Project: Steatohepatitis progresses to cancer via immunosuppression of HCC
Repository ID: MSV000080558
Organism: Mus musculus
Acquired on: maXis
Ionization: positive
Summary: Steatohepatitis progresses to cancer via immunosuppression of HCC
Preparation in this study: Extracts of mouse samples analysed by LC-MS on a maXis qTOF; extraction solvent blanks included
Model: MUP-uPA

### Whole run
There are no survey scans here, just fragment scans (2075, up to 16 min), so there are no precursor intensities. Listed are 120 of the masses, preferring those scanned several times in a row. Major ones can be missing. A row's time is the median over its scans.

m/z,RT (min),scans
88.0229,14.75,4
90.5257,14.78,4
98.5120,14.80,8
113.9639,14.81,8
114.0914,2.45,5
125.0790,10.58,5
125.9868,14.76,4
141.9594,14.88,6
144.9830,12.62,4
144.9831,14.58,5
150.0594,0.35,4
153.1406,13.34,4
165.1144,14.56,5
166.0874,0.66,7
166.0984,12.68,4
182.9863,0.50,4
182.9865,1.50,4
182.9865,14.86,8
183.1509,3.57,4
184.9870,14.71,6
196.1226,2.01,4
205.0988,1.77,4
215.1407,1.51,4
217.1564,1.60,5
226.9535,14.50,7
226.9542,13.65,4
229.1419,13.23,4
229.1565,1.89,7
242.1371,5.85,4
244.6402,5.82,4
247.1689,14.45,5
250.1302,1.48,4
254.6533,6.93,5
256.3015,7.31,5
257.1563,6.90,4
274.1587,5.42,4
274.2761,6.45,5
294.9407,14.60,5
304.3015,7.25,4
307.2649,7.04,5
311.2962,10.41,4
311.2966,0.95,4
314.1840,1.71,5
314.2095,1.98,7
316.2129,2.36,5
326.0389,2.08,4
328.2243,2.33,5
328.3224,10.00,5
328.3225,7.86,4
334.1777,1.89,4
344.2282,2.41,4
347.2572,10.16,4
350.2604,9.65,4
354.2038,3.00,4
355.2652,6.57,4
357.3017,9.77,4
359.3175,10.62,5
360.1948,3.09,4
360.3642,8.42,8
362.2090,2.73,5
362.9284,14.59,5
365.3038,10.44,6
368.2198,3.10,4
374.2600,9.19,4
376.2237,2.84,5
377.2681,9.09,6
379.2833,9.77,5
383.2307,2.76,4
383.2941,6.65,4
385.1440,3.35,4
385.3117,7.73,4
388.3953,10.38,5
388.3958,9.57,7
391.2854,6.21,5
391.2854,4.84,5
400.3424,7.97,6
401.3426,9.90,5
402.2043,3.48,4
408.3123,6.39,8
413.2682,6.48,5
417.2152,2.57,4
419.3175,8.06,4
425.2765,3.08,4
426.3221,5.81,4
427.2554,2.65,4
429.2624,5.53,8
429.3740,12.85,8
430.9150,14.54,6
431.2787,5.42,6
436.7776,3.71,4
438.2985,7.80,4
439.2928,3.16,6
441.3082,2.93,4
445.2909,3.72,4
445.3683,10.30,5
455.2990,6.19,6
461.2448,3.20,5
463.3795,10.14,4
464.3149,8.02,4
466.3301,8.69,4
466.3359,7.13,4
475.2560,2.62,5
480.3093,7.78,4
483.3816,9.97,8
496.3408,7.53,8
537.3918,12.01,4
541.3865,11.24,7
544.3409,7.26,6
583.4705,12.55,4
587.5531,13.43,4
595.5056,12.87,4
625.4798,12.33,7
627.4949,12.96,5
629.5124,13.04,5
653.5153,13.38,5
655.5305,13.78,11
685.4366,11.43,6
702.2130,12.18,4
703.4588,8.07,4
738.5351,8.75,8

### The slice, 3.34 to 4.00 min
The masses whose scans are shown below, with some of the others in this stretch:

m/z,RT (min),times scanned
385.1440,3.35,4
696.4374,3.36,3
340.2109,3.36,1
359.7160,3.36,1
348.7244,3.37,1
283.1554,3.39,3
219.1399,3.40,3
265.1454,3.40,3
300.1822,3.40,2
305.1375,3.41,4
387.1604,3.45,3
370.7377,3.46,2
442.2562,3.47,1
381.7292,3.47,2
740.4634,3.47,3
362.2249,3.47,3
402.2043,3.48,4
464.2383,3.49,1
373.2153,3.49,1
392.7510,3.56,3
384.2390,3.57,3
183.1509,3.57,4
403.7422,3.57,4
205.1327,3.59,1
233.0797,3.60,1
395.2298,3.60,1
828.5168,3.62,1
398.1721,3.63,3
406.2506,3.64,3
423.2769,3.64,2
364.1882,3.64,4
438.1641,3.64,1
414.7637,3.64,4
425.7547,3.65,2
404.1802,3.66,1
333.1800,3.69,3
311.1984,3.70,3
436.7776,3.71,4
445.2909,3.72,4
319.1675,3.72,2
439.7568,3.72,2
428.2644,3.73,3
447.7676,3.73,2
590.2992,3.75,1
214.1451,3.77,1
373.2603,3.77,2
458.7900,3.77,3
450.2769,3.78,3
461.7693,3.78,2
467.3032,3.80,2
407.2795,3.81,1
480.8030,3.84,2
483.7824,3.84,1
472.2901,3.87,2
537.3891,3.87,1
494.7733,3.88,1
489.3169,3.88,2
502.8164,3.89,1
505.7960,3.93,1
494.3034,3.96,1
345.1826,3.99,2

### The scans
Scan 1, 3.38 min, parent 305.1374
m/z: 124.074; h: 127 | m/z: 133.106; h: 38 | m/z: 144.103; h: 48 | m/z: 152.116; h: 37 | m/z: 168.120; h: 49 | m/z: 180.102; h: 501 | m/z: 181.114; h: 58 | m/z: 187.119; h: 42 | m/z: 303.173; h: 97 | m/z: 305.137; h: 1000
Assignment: Best ion formula, uncertain: C15H22NaO5+. Another ion of the same compound would help confirm this.

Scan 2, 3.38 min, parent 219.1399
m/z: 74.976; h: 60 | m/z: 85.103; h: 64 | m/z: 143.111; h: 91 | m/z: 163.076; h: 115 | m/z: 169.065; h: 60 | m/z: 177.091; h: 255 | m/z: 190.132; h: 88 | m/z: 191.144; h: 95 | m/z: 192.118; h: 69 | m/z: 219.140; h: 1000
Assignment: Best ion formula, uncertain: C14H19O2+. This scan alone may not settle the call.

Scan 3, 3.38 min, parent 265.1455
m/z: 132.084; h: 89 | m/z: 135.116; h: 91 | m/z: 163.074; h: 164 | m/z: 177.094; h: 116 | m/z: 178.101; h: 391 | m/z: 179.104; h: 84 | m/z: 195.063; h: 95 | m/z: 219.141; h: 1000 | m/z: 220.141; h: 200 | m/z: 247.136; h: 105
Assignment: Best ion formula, uncertain: C15H21O4+.

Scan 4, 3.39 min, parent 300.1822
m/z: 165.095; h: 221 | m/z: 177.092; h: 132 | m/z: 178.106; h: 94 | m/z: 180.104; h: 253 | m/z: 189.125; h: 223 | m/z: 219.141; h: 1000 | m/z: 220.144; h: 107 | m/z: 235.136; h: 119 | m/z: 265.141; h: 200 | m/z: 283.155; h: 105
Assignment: Best ion formula, uncertain: C15H26NO5+. This scan alone may not settle the call. Some main peaks are unassigned, so the spectrum may be mixed.

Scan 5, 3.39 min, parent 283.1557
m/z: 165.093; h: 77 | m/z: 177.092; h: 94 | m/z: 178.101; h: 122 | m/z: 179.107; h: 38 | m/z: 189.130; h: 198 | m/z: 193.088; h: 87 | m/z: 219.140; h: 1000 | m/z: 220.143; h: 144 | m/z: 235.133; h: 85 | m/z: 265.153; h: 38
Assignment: Best ion formula, uncertain: C15H23O5+. This scan alone may not settle the call. Some main peaks are unassigned, so the spectrum may be mixed.

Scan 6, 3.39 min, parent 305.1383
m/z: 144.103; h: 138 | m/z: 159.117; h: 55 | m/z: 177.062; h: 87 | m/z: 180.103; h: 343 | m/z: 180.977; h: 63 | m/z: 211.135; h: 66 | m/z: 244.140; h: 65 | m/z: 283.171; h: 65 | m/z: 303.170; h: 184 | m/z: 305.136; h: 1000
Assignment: Fragments with one fitting formula: 144.103 C7H14NO2+.

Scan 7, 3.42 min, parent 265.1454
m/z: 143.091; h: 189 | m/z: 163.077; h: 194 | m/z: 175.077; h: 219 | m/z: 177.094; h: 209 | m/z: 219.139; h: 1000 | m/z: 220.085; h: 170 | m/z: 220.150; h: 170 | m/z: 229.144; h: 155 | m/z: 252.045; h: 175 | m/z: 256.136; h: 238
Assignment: Ion formula C15H21O4+; adduct and structure open. This scan alone may not settle the call. Some main peaks are unassigned, so the spectrum may be mixed.

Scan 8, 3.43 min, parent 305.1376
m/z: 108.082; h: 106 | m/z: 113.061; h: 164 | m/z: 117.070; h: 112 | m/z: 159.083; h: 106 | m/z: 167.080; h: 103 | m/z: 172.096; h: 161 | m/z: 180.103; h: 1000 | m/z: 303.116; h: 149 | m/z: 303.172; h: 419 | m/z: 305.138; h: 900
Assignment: Best ion formula, uncertain: C15H22NaO5+. Another ion of the same compound would help confirm this. Some main peaks are unassigned, so the spectrum may be mixed.

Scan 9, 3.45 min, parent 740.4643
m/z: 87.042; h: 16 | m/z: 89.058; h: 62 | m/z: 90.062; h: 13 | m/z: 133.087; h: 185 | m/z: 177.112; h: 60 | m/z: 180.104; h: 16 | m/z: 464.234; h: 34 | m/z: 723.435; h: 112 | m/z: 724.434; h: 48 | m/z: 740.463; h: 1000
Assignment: Best ion formula, uncertain: C32H70NO17+.
Peaks: m/z 87.042 C4H7O2+; m/z 89.058 C4H9O2+; m/z 133.087 C6H13O3+; m/z 177.112 C8H17O4+; m/z 180.104 C10H14NO2+; m/z 464.234 C17H38NO13+; m/z 723.435 C32H67O17+ loss of NH3; m/z 724.434 C31H66NO17+ loss of CH4; m/z 740.463 C32H70NO17+ (precursor)

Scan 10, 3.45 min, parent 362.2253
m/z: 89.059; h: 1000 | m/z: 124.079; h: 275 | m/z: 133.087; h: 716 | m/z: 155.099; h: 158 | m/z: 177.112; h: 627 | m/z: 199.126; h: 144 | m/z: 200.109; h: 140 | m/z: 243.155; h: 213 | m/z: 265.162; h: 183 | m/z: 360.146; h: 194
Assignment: Fragments with one fitting formula: 89.059 C4H9O2+. Commonly read as 89.059 (polyethylene glycol unit), though other structures fit.

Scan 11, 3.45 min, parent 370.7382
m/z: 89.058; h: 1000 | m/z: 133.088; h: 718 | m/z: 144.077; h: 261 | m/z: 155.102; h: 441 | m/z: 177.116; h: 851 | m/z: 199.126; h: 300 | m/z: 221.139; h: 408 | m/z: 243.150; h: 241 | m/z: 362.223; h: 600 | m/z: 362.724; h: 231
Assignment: Fragments with one fitting formula: 89.058 C4H9O2+. Commonly read as 89.058 (polyethylene glycol unit), though other structures fit.

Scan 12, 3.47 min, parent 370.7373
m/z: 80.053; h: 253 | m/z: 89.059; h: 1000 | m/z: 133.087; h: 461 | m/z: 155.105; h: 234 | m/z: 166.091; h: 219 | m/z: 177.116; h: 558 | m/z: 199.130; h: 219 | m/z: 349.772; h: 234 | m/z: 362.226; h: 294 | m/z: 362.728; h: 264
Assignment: Fragments with one fitting formula: 89.059 C4H9O2+. Commonly read as 89.059 (polyethylene glycol unit), though other structures fit.

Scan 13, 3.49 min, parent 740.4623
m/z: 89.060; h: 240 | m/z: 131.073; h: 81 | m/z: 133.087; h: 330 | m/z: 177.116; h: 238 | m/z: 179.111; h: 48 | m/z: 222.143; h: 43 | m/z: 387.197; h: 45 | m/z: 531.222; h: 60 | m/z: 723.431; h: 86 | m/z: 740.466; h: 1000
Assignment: Best ion formula, uncertain: C32H70NO17+.
Peaks: m/z 89.060 C4H9O2+; m/z 133.087 C6H13O3+; m/z 723.431 C32H67O17+ loss of NH3; m/z 740.466 C32H70NO17+ (precursor)

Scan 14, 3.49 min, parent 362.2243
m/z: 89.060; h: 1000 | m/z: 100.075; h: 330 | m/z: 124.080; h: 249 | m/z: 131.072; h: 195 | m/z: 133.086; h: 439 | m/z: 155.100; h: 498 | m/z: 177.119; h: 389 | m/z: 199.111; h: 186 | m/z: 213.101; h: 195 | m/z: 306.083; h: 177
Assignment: Fragments with one fitting formula: 89.060 C4H9O2+. Commonly read as 89.060 (polyethylene glycol unit), though other structures fit.

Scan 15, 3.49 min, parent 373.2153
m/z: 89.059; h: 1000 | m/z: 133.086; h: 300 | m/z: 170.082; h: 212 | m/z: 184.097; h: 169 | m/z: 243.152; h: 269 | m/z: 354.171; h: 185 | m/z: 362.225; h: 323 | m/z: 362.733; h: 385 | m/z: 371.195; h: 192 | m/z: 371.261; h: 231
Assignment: Fragments with one fitting formula: 89.059 C4H9O2+. Commonly read as 89.059 (polyethylene glycol unit), though other structures fit.

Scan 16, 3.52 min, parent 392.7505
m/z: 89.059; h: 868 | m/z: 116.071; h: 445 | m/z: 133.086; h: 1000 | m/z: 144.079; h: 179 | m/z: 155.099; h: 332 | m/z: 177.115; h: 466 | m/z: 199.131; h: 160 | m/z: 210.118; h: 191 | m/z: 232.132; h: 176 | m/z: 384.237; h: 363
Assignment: Fragments with one fitting formula: 116.071 C5H10NO2+, 89.059 C4H9O2+. Commonly read as 89.059 (polyethylene glycol unit), though other structures fit.

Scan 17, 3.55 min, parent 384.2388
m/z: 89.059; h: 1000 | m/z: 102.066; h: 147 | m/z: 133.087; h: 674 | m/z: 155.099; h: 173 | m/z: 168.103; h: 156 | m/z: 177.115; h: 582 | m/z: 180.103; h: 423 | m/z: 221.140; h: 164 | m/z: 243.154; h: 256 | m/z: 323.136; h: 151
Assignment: Best ion formula, uncertain: C20H34NO6+. Another ion of the same compound would help confirm this.
Peaks: m/z 89.059 C4H9O2+; m/z 133.087 C6H13O3+; m/z 168.103 C9H14NO2+; m/z 180.103 C10H14NO2+; m/z 221.140 C10H21O5+

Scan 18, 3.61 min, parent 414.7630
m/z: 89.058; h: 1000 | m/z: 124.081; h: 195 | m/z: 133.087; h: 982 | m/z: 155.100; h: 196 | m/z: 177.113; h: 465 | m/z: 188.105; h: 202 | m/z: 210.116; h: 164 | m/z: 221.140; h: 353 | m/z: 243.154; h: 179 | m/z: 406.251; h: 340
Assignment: Fragments with one fitting formula: 89.058 C4H9O2+. Commonly read as 89.058 (polyethylene glycol unit), though other structures fit.

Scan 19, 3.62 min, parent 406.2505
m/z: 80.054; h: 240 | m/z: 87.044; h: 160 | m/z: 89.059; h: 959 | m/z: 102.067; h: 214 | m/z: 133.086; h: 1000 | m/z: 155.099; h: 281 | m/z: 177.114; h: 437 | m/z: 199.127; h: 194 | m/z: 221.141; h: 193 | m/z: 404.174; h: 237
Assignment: Fragments with one fitting formula: 89.059 C4H9O2+, 87.044 C4H7O2+. Commonly read as 89.059 (polyethylene glycol unit), though other structures fit.

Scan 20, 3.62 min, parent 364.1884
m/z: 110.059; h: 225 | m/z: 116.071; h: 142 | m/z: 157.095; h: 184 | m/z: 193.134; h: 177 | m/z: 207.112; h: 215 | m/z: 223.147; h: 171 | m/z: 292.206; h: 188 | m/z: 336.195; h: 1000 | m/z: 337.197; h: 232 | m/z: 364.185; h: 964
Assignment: Best ion formula, uncertain: C18H26N3O5+. This scan alone may not settle the call.
Peaks: m/z 110.059 C6H8NO+; m/z 116.071 C5H10NO2+; m/z 193.134 C11H17N2O+; m/z 207.112 C11H15N2O2+; m/z 223.147 C17H19+; m/z 336.195 C17H26N3O4+ loss of CO; m/z 364.185 C18H26N3O5+ (precursor)

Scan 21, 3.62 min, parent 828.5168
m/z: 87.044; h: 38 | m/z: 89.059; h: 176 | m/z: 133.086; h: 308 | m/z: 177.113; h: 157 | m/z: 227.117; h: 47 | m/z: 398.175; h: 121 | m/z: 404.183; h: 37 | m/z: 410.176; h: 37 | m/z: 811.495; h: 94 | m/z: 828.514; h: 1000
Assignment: Best ion formula, uncertain: C36H78NO19+.
Peaks: m/z 87.044 C4H7O2+; m/z 89.059 C4H9O2+; m/z 133.086 C6H13O3+; m/z 177.113 C8H17O4+; m/z 398.175 C26H24NO3+; m/z 404.183 C25H26NO4+; m/z 811.495 C36H75O19+ loss of NH3; m/z 828.514 C36H78NO19+ (precursor)

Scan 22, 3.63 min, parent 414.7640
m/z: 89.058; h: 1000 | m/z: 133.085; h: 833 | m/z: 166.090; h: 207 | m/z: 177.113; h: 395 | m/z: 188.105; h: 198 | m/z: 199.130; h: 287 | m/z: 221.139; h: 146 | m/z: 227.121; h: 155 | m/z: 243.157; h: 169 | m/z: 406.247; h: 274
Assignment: Fragments with one fitting formula: 89.058 C4H9O2+. Commonly read as 89.058 (polyethylene glycol unit), though other structures fit.

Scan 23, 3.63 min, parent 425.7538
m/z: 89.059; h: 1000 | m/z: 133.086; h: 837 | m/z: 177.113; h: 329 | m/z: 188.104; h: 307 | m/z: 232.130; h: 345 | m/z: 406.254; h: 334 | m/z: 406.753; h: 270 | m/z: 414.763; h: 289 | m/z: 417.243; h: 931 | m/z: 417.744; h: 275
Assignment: Fragments with one fitting formula: 89.059 C4H9O2+. Commonly read as 89.059 (polyethylene glycol unit), though other structures fit.

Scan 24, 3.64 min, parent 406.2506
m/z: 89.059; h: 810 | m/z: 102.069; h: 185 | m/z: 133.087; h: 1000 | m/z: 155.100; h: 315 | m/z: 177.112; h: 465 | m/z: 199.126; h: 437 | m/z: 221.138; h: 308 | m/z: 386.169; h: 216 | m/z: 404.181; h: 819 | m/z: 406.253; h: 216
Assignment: Fragments with one fitting formula: 89.059 C4H9O2+. Commonly read as 89.059 (polyethylene glycol unit), though other structures fit.

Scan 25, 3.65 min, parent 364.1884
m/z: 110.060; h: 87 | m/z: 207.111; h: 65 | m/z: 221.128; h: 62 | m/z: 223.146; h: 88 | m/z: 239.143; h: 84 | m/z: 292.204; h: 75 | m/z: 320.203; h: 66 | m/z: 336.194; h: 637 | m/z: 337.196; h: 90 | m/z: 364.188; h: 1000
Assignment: Ion formula C18H26N3O5+; adduct and structure open. This scan alone may not settle the call.
Peaks: m/z 110.060 C6H8NO+; m/z 221.128 C12H17N2O2+; m/z 239.143 C17H19O+; m/z 292.204 C16H26N3O2+ loss of C2O3; m/z 336.194 C17H26N3O4+ loss of CO; m/z 364.188 C18H26N3O5+ (precursor)

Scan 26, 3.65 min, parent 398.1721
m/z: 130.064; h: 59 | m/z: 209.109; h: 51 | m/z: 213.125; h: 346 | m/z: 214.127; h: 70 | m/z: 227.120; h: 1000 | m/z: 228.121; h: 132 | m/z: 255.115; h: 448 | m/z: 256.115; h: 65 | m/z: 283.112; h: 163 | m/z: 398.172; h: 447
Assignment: Likely formula C21H23N3O5 ([M+H]+, ion C21H24N3O5+).
Chance of each structure for C21H23N3O5 [M+H]+: O=C(Cc1c[nH]c2ccccc12)C(=O)N1CCCC1C(=O)N1CCCC1C(=O)O (in silico), p=21%; other, p=79%
Peaks: m/z 130.064 C9H8N+; m/z 209.109 C14H13N2+; m/z 227.120 C14H15N2O+; m/z 398.172 C21H24N3O5+ (precursor)

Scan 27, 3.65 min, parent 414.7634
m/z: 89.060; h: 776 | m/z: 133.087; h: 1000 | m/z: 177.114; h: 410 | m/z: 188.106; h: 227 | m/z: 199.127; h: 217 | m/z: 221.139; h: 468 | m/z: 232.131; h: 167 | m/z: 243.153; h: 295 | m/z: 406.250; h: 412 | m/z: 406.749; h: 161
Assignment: Fragments with one fitting formula: 89.060 C4H9O2+. Commonly read as 89.060 (polyethylene glycol unit), though other structures fit.

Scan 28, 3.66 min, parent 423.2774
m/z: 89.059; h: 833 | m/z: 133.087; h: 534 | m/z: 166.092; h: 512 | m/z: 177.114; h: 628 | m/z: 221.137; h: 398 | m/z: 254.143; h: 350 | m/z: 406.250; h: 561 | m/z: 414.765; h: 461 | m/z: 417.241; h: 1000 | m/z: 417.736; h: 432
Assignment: Best ion formula, uncertain: C24H39O6+. This scan alone may not settle the call. Some main peaks are unassigned, so the spectrum may be mixed.

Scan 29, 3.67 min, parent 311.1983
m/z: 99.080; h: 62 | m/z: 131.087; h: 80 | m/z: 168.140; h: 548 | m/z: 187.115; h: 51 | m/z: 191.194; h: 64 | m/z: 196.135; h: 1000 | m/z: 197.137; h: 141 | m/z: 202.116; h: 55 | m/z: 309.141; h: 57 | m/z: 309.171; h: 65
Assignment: Likely formula C16H26N2O4 ([M+H]+, ion C16H27N2O4+). This scan alone may not settle the call.
Peaks: m/z 99.080 C6H11O+; m/z 131.087 C10H11+; m/z 168.140 C10H18NO+; m/z 196.135 C11H18NO2+

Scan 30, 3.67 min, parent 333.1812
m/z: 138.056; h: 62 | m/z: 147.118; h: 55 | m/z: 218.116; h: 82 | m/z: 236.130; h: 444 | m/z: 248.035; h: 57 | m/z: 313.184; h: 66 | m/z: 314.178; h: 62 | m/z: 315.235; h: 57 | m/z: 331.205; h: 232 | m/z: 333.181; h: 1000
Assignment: Elutes with scan 29, and the two masses fit one molecule, C16H26N2O4, as [M+H]+ there and [M+Na]+ here. So this ion is probably C16H26N2NaO4+.
Peaks: m/z 138.056 C7H8NO2+; m/z 147.118 C11H15+; m/z 236.130 C13H18NO3+ loss of C3H8NNaO; m/z 333.181 C16H26N2NaO4+ (precursor)

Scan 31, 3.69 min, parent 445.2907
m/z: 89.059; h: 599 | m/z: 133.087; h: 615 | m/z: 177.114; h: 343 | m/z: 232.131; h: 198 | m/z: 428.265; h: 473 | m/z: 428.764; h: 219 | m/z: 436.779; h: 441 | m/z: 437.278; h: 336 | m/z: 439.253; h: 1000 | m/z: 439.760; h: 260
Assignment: Neutral losses: NH3 to 428.265. Fragments with one fitting formula: 89.059 C4H9O2+. Commonly read as 89.059 (polyethylene glycol unit), though other structures fit.

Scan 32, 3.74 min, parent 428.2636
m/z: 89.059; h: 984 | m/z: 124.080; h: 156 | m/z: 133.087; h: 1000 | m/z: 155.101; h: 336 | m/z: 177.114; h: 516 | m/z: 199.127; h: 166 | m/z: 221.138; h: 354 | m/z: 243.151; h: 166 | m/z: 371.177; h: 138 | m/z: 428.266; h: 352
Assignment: Best ion formula, uncertain: C22H38NO7+. The call may need more than this one scan.
Peaks: m/z 89.059 C4H9O2+; m/z 133.087 C6H13O3+; m/z 221.138 C10H21O5+; m/z 428.266 C22H38NO7+ (precursor)

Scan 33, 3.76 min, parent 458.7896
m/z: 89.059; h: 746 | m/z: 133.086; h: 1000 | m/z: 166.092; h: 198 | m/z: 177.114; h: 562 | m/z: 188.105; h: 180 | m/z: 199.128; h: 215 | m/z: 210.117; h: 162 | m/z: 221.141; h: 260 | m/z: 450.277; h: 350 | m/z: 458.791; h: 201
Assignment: Fragments with one fitting formula: 89.059 C4H9O2+. Commonly read as 89.059 (polyethylene glycol unit), though other structures fit.

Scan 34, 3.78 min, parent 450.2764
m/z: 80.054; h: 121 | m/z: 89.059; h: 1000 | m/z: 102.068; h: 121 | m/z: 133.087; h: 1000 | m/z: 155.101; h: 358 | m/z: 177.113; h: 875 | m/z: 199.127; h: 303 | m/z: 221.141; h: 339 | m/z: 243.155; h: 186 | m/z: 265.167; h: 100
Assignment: Fragments with one fitting formula: 89.059 C4H9O2+. Commonly read as 89.059 (polyethylene glycol unit), though other structures fit.

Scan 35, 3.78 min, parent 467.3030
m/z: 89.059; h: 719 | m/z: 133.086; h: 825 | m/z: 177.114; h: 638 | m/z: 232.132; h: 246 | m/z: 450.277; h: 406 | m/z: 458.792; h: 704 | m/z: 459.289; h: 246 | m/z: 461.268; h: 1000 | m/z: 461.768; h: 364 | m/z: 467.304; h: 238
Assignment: Neutral losses: NH3 to 450.277. Fragments with one fitting formula: 89.059 C4H9O2+. Commonly read as 89.059 (polyethylene glycol unit), though other structures fit.

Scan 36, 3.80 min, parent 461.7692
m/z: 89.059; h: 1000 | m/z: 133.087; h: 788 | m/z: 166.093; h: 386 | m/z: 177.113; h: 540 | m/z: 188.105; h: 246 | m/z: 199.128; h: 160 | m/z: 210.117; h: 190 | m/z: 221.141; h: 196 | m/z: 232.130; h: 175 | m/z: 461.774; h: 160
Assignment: Fragments with one fitting formula: 89.059 C4H9O2+. Commonly read as 89.059 (polyethylene glycol unit), though other structures fit.

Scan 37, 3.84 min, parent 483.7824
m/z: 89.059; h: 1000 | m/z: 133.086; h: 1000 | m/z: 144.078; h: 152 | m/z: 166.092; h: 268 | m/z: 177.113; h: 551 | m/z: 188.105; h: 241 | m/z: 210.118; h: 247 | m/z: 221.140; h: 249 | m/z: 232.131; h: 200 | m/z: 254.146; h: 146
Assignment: Fragments with one fitting formula: 89.059 C4H9O2+. Commonly read as 89.059 (polyethylene glycol unit), though other structures fit.

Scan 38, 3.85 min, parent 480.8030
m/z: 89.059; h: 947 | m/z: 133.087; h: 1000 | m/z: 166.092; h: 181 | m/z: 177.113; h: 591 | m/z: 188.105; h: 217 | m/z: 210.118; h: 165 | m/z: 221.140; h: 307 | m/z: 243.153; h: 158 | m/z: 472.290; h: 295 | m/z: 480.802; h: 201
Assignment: Fragments with one fitting formula: 89.059 C4H9O2+. Commonly read as 89.059 (polyethylene glycol unit), though other structures fit.

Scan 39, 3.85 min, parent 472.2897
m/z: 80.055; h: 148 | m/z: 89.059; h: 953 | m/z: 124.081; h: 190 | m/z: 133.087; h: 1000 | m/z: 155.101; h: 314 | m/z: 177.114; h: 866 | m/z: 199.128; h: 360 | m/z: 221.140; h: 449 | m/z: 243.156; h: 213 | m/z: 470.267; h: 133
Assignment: Fragments with one fitting formula: 89.059 C4H9O2+. Commonly read as 89.059 (polyethylene glycol unit), though other structures fit.

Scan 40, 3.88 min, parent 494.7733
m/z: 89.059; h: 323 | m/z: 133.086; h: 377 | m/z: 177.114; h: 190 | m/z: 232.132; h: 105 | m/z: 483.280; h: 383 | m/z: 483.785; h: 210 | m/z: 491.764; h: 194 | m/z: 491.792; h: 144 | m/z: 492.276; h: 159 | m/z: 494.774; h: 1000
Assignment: Fragments with one fitting formula: 89.059 C4H9O2+. Commonly read as 89.059 (polyethylene glycol unit), though other structures fit.

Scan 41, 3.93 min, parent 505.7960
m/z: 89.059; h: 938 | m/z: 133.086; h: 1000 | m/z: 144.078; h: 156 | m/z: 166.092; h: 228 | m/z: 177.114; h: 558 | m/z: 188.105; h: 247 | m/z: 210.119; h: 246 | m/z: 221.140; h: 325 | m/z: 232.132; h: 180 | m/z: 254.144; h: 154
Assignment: Fragments with one fitting formula: 89.059 C4H9O2+. Commonly read as 89.059 (polyethylene glycol unit), though other structures fit.

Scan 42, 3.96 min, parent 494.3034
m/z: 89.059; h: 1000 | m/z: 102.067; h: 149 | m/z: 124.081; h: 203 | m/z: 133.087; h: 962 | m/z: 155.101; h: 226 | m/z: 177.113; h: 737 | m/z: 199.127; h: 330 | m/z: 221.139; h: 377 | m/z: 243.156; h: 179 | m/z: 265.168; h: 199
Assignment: Fragments with one fitting formula: 89.059 C4H9O2+. Commonly read as 89.059 (polyethylene glycol unit), though other structures fit.

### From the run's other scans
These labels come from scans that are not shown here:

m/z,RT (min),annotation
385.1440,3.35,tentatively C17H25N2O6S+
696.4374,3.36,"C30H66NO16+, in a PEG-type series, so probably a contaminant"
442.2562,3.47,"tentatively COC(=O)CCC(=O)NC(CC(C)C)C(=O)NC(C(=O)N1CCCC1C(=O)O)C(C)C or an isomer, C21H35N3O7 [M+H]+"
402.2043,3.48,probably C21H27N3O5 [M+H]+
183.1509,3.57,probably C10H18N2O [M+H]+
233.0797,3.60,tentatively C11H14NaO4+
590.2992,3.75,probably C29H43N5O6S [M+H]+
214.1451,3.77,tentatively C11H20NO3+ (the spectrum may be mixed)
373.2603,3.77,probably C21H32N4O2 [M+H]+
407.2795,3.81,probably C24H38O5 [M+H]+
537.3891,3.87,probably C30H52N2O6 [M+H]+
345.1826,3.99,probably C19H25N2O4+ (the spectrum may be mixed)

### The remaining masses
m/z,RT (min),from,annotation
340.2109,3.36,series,"probably an ethoxylated polymer, in a series 44.026 Da apart in neutral mass"
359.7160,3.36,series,"probably an ethoxylated polymer, in a series 44.026 Da apart in neutral mass"
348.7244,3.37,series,"probably an ethoxylated polymer, in a series 44.026 Da apart in neutral mass"
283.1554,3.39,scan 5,tentatively C15H23O5+ (the spectrum may be mixed)
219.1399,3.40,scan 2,tentatively C14H19O2+
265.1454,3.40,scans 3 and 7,tentatively C15H21O4+
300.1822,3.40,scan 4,tentatively C15H26NO5+ (the spectrum may be mixed)
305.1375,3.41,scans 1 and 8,tentatively C15H22NaO5+
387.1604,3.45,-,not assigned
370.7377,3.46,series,"probably an ethoxylated polymer, in a series 44.026 Da apart in neutral mass"
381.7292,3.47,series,"probably an ethoxylated polymer, in a series 44.026 Da apart in neutral mass"
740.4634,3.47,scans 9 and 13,"tentatively C32H70NO17+, in a PEG-type series, so probably a contaminant"
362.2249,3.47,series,"probably an ethoxylated polymer, in a series 44.026 Da apart in neutral mass"
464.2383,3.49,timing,probably [M+Na]+ of the molecule that gives 442.2562 (C21H35N3O7)
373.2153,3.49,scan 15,not assigned
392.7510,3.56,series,"probably an ethoxylated polymer, in a series 44.026 Da apart in neutral mass"
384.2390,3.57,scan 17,"tentatively C20H34NO6+, in a PEG-type series, so probably a contaminant"
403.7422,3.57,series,"probably an ethoxylated polymer, in a series 44.026 Da apart in neutral mass"
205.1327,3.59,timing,probably [M+Na]+ of the molecule that gives 183.1509 (C10H18N2O)
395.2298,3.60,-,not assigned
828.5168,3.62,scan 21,tentatively C36H78NO19+
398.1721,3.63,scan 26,probably C21H23N3O5 [M+H]+
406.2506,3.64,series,"probably an ethoxylated polymer, in a series 44.026 Da apart in neutral mass"
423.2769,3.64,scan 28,tentatively C24H39O6+ (the spectrum may be mixed)
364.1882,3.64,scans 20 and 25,tentatively C18H26N3O5+
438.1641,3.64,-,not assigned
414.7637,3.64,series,"probably an ethoxylated polymer, in a series 44.026 Da apart in neutral mass"
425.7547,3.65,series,"probably an ethoxylated polymer, in a series 44.026 Da apart in neutral mass"
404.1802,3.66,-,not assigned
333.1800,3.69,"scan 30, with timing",probably [M+Na]+ of the molecule that gives 311.1984 (C16H26N2O4)
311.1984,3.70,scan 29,probably C16H26N2O4 [M+H]+
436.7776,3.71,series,"probably an ethoxylated polymer, in a series 44.026 Da apart in neutral mass"
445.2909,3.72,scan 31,not assigned
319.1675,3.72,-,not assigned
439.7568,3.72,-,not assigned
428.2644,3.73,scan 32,"tentatively C22H38NO7+, in a PEG-type series, so probably a contaminant"
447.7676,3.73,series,"probably an ethoxylated polymer, in a series 44.026 Da apart in neutral mass"
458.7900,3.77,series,"probably an ethoxylated polymer, in a series 44.026 Da apart in neutral mass"
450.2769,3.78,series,"probably an ethoxylated polymer, in a series 44.026 Da apart in neutral mass"
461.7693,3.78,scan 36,not assigned
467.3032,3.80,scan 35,not assigned
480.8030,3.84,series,"probably an ethoxylated polymer, in a series 44.026 Da apart in neutral mass"
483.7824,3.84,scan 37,not assigned
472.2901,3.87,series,"probably an ethoxylated polymer, in a series 44.026 Da apart in neutral mass"
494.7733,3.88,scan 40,not assigned
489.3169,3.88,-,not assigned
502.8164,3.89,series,"probably an ethoxylated polymer, in a series 44.026 Da apart in neutral mass"
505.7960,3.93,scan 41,not assigned
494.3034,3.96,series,"probably an ethoxylated polymer, in a series 44.026 Da apart in neutral mass"

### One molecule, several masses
- At 3.47 min, 2 masses probably come from one molecule, tentatively COC(=O)CCC(=O)NC(CC(C)C)C(=O)NC(C(=O)N1CCCC1C(=O)O)C(C)C or an isomer (C21H35N3O7): 442.2562 [M+H]+ and 464.2383 [M+Na]+.
- At 3.57 min, 2 masses probably come from one molecule, C10H18N2O: 183.1509 [M+H]+ and 205.1327 [M+Na]+.
- At 3.70 min, 2 masses probably come from one molecule, C16H26N2O4: 311.1984 [M+H]+ and 333.1800 [M+Na]+.